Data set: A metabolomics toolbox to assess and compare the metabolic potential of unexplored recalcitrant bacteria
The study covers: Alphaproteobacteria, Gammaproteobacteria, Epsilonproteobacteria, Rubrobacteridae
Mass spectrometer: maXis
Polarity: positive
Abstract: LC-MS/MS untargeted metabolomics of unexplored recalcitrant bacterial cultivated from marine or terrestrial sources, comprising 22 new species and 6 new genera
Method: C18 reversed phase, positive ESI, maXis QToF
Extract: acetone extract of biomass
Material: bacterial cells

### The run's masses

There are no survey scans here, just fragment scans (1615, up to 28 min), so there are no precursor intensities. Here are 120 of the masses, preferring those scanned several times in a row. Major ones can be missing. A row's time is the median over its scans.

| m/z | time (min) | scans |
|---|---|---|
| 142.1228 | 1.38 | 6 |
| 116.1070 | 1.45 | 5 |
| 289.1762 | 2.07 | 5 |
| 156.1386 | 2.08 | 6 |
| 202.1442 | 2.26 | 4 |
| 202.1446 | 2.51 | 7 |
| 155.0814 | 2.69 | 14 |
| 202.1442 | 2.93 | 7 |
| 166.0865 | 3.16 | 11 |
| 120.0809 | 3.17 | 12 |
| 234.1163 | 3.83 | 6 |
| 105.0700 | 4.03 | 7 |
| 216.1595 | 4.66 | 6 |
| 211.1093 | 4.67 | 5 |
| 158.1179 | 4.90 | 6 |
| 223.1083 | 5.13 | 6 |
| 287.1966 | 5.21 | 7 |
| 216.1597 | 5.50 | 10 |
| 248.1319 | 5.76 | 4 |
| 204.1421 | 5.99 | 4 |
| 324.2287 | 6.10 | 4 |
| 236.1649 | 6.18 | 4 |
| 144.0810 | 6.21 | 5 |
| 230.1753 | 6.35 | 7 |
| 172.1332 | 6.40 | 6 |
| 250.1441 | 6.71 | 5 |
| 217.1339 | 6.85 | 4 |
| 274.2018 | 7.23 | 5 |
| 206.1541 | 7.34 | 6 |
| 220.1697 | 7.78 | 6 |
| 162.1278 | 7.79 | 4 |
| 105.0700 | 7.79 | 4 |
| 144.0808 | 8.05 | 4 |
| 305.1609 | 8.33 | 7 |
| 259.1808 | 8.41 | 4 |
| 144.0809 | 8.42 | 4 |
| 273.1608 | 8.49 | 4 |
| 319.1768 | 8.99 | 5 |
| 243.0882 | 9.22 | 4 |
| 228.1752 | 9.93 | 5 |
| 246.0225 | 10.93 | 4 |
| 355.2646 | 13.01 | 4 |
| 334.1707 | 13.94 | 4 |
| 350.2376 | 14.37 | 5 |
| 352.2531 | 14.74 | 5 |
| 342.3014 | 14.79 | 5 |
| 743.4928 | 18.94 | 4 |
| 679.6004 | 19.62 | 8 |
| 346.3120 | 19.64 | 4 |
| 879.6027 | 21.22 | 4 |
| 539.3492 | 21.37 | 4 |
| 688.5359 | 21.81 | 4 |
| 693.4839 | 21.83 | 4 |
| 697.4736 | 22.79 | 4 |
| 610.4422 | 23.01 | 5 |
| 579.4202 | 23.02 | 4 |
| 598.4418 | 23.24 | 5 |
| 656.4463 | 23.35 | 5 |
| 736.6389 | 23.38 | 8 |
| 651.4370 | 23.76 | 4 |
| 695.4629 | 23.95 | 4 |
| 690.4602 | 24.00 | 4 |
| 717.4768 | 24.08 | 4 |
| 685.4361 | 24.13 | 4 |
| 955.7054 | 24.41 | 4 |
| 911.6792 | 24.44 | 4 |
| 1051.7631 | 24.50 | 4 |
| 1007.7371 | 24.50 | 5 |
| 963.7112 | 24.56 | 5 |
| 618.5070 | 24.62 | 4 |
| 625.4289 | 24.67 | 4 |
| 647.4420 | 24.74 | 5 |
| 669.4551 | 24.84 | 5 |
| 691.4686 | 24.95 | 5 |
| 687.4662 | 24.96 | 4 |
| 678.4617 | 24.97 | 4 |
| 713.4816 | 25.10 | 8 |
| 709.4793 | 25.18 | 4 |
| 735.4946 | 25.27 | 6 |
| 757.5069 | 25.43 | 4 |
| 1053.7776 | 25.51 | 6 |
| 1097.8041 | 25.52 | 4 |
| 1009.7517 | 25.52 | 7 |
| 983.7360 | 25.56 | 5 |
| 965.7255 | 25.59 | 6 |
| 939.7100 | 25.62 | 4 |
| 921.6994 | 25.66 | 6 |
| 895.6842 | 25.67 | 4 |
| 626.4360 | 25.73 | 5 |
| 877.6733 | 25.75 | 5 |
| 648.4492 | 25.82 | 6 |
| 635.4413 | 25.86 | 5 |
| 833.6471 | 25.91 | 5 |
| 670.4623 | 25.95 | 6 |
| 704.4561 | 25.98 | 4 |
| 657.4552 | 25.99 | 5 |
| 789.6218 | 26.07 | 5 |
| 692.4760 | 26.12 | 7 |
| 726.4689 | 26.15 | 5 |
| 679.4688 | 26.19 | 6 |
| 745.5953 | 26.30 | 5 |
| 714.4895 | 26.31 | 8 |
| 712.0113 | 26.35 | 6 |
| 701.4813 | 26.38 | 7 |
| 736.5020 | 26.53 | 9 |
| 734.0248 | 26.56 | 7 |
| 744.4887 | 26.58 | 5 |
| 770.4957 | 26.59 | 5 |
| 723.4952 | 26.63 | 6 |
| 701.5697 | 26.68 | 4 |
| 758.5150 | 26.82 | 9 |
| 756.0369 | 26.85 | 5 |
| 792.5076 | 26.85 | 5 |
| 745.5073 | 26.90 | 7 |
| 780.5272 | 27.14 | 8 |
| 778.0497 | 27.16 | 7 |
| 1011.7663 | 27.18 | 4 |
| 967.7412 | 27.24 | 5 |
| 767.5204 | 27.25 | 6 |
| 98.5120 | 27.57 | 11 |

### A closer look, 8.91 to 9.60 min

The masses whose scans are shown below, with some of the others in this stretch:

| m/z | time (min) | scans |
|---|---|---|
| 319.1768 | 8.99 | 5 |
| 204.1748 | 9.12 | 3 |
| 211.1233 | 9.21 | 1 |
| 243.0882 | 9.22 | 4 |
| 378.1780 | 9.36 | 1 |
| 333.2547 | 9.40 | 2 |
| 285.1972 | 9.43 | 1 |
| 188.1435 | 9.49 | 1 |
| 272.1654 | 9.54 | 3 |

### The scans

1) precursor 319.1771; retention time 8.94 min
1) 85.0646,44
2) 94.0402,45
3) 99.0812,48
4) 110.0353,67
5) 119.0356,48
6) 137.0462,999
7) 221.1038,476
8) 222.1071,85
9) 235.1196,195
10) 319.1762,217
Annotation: C16H23N4O3+; most likely C16H22N4O3 as [M+H]+. No structure assigned. Estimated probability 0.96.
Peak assignments:
  319.1762 = precursor
  235.1196 = C11H15N4O2+ (C5H8O lost)
  221.1038 = C10H13N4O2+ (C6H10O lost)
  137.0462 = C5H5N4O+
  119.0356 = C5H3N4+
  110.0353 = C4H4N3O+
  99.0812 = C6H11O+
  94.0402 = C4H4N3+
  85.0646 = C5H9O+

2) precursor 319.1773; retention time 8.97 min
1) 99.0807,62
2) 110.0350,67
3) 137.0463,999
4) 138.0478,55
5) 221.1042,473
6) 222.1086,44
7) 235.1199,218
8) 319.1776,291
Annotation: C16H23N4O3+; most likely C16H22N4O3 as [M+H]+. No structure assigned. Estimated probability 0.96.
Peak assignments:
  319.1776 = precursor
  235.1199 = C11H15N4O2+ (C5H8O lost)
  221.1042 = C10H13N4O2+ (C6H10O lost)
  137.0463 = C5H5N4O+
  110.0350 = C4H4N3O+
  99.0807 = C6H11O+

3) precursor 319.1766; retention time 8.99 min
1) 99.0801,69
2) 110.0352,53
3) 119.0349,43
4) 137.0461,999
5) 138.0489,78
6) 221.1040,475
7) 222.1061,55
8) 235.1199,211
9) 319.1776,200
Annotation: C16H23N4O3+; most likely C16H22N4O3 as [M+H]+. No structure assigned. Estimated probability 0.96.
Peak assignments:
  319.1776 = precursor
  235.1199 = C11H15N4O2+ (C5H8O lost)
  221.1040 = C10H13N4O2+ (C6H10O lost)
  137.0461 = C5H5N4O+
  119.0349 = C5H3N4+
  110.0352 = C4H4N3O+
  99.0801 = C6H11O+

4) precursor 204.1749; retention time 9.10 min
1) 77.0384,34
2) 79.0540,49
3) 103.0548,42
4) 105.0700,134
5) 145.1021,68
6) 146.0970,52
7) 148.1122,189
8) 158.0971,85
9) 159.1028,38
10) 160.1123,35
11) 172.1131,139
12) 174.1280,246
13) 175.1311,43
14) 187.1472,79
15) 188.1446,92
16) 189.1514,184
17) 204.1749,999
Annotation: Ion formula C14H22N+; adduct and structure open. Estimated probability 0.99.
Peak assignments:
  204.1749 = precursor
  188.1446 = C13H18N+ (CH4 lost)
  187.1472 = C14H19+ (NH3 lost)
  174.1280 = C12H16N+ (C2H6 lost)
  160.1123 = C11H14N+ (C3H8 lost)
  148.1122 = C10H14N+ (C4H8 lost)
  146.0970 = C10H12N+ (C4H10 lost)
  145.1021 = C11H13+ (C3H9N lost)
  105.0700 = C8H9+ (C6H13N lost)
  103.0548 = C8H7+
  79.0540 = C6H7+
  77.0384 = C6H5+

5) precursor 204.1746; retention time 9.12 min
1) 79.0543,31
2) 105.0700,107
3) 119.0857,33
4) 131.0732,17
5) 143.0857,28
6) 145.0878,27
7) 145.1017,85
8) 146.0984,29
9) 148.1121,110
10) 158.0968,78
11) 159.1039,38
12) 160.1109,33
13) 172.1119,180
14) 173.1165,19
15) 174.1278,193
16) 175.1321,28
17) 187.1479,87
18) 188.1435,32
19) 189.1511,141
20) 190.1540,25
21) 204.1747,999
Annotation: Ion formula C14H22N+; adduct and structure open. Estimated probability 0.99.
Peak assignments:
  204.1747 = precursor
  188.1435 = C13H18N+ (CH4 lost)
  187.1479 = C14H19+ (NH3 lost)
  174.1278 = C12H16N+ (C2H6 lost)
  160.1109 = C11H14N+ (C3H8 lost)
  148.1121 = C10H14N+ (C4H8 lost)
  145.1017 = C11H13+ (C3H9N lost)
  119.0857 = C9H11+ (C5H11N lost)
  105.0700 = C8H9+ (C6H13N lost)
  79.0543 = C6H7+

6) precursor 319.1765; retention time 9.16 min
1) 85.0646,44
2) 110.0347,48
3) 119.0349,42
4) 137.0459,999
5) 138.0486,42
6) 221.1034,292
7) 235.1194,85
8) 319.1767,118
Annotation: C16H23N4O3+; most likely C16H22N4O3 as [M+H]+. No structure assigned. Estimated probability 0.96.
Peak assignments:
  319.1767 = precursor
  235.1194 = C11H15N4O2+ (C5H8O lost)
  221.1034 = C10H13N4O2+ (C6H10O lost)
  137.0459 = C5H5N4O+
  119.0349 = C5H3N4+
  110.0347 = C4H4N3O+
  85.0646 = C5H9O+

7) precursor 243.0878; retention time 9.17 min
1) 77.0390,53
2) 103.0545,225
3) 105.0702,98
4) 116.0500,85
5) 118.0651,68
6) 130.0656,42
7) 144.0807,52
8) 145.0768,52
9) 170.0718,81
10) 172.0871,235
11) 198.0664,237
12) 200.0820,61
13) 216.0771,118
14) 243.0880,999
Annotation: Neutral formula C12H10N4O2 ([M+H]+); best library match lumichrome, SMILES c1c(C)c(C)cc2nc3c(=O)[nH]c(=O)[nH]c3nc12. (Pteridines and derivatives).
Peak assignments:
  243.0880 = precursor
  216.0771 = C11H10N3O2+ (HCN lost)
  200.0820 = C11H10N3O+ (HNCO lost)
  198.0664 = C11H8N3O+ (CH3NO lost)
  172.0871 = C10H10N3+ (C2HNO2 lost)
  170.0718 = C10H8N3+ (C2H3NO2 lost)
  145.0768 = C9H9N2+ (C3H2N2O2 lost)
  130.0656 = C9H8N+
  118.0651 = C8H8N+
  116.0500 = C8H6N+
  103.0545 = C8H7+

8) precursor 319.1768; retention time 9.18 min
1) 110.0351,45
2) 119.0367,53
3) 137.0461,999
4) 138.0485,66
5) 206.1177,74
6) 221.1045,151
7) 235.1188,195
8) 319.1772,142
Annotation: C16H23N4O3+; most likely C16H22N4O3 as [M+H]+. No structure assigned. Estimated probability 0.96.
Peak assignments:
  319.1772 = precursor
  235.1188 = C11H15N4O2+ (C5H8O lost)
  221.1045 = C10H13N4O2+ (C6H10O lost)
  206.1177 = C12H16NO2+
  137.0461 = C5H5N4O+
  110.0351 = C4H4N3O+

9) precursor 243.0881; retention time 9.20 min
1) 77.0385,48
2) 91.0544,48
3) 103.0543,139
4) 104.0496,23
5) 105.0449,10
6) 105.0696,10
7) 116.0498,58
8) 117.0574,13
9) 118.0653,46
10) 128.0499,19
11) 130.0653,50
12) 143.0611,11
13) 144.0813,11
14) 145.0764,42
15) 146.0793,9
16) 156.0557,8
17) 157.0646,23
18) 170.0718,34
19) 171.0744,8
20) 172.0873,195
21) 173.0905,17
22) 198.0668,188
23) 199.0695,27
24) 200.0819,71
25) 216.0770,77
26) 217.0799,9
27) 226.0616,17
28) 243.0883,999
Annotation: Level 2: lumichrome | C12H10N4O2 | [M+H]+ | Cc1cc2nc3[nH]c(=O)[nH]c(=O)c3nc2cc1C. Belongs to Organoheterocyclic compounds / Pteridines and derivatives.
Peak assignments:
  243.0883 = precursor
  216.0770 = C11H10N3O2+ (HCN lost)
  200.0819 = C11H10N3O+ (HNCO lost)
  198.0668 = C11H8N3O+ (CH3NO lost)
  172.0873 = C10H10N3+ (C2HNO2 lost)
  170.0718 = C10H8N3+ (C2H3NO2 lost)
  156.0557 = C9H6N3+ (C3H5NO2 lost)
  145.0764 = C9H9N2+ (C3H2N2O2 lost)
  143.0611 = C9H7N2+
  130.0653 = C9H8N+
  128.0499 = C9H6N+
  118.0653 = C8H8N+
  116.0498 = C8H6N+
  104.0496 = C7H6N+
  103.0543 = C8H7+
  91.0544 = C7H7+
  77.0385 = C6H5+ phenyl

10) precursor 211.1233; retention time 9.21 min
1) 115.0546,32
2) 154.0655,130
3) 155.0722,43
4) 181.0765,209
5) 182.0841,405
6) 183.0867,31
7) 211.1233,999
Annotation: [M+H]+ of C14H14N2; best candidate, uncertain: 1-propyl-9H-pyrido[3,4-b]indole, CCCc1nccc2c1[nH]c1ccccc12. Estimated probability 0.67.
Peak assignments:
  211.1233 = precursor
  181.0765 = C12H9N2+ (C2H6 lost)
  154.0655 = C11H8N+ (C3H7N lost)
  115.0546 = C9H7+ (C5H8N2 lost)
Possible structures for C14H14N2 [M+H]+ (probability):
  1-propyl-9H-pyrido[3,4-b]indole, CCCc1nccc2c1[nH]c1ccccc12: 0.67
  not listed: 0.33

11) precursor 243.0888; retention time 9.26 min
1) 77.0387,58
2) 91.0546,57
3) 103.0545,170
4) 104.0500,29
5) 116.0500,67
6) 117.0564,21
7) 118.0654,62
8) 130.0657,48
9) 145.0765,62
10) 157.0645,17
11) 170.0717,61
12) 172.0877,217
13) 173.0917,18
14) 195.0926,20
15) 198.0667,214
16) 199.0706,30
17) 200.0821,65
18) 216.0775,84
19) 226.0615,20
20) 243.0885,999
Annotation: [M+H]+, C12H10N4O2, Cc1cc2nc3[nH]c(=O)[nH]c(=O)c3nc2cc1C, lumichrome [level 2]. Compound class: Pteridines and derivatives.
Peak assignments:
  243.0885 = precursor
  216.0775 = C11H10N3O2+ (HCN lost)
  200.0821 = C11H10N3O+ (HNCO lost)
  198.0667 = C11H8N3O+ (CH3NO lost)
  172.0877 = C10H10N3+ (C2HNO2 lost)
  170.0717 = C10H8N3+ (C2H3NO2 lost)
  145.0765 = C9H9N2+ (C3H2N2O2 lost)
  130.0657 = C9H8N+
  118.0654 = C8H8N+
  116.0500 = C8H6N+
  104.0500 = C7H6N+
  103.0545 = C8H7+
  91.0546 = C7H7+
  77.0387 = C6H5+ phenyl

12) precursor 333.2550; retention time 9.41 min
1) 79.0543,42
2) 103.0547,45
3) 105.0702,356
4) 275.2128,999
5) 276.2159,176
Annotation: Tentative formulas, best first: C20H33N2O2+ 0.72. The first would be C20H32N2O2 as [M+H]+. If C20H33N2O2+: peaks explained: 275.2128 C17H27N2O+, 105.0702 C8H9+, 103.0547 C8H7+, 79.0543 C6H7+.

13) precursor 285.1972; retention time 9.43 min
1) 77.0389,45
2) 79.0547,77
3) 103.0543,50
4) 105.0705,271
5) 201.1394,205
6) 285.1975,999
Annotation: C18H25N2O+; most likely C18H24N2O as [M+H]+. No structure assigned. Estimated probability 0.90.
Peak assignments:
  285.1975 = precursor
  201.1394 = C13H17N2+ (C5H8O lost)
  105.0705 = C8H9+
  103.0543 = C8H7+
  79.0547 = C6H7+
  77.0389 = C6H5+

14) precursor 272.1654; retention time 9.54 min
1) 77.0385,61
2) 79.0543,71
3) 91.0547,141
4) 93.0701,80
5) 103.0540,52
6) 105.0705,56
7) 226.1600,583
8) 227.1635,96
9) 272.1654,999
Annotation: C17H22NO2+; most likely C17H21NO2 as [M+H]+. No structure assigned. Estimated probability 0.92.
Peak assignments:
  272.1654 = precursor
  226.1600 = C16H20N+ (CH2O2 lost)
  105.0705 = C8H9+
  103.0540 = C8H7+
  93.0701 = C7H9+
  91.0547 = C7H7+
  79.0543 = C6H7+
  77.0385 = C6H5+

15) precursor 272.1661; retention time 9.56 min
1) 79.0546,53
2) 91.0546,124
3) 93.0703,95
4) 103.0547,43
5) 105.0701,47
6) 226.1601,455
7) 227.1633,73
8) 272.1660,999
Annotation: C17H22NO2+; most likely C17H21NO2 as [M+H]+. No structure assigned. Estimated probability 0.92.
Peak assignments:
  272.1660 = precursor
  226.1601 = C16H20N+ (CH2O2 lost)
  105.0701 = C8H9+
  103.0547 = C8H7+
  93.0703 = C7H9+
  91.0546 = C7H7+
  79.0546 = C6H7+

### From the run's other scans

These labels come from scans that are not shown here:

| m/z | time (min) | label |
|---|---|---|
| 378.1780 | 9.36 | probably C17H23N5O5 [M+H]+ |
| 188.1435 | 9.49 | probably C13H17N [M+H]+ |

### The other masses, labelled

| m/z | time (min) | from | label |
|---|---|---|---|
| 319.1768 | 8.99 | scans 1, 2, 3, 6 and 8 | probably C16H22N4O3 [M+H]+ |
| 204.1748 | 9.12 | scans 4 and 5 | C14H22N+ |
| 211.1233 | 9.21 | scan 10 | tentatively 1-propyl-9H-pyrido[3,4-b]indole, C14H14N2 [M+H]+ |
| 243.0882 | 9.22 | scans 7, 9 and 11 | putatively lumichrome, C12H10N4O2 [M+H]+ |
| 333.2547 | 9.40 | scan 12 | unknown |
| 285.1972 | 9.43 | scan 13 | probably C18H24N2O [M+H]+ |
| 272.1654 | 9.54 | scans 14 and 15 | probably C17H21NO2 [M+H]+ |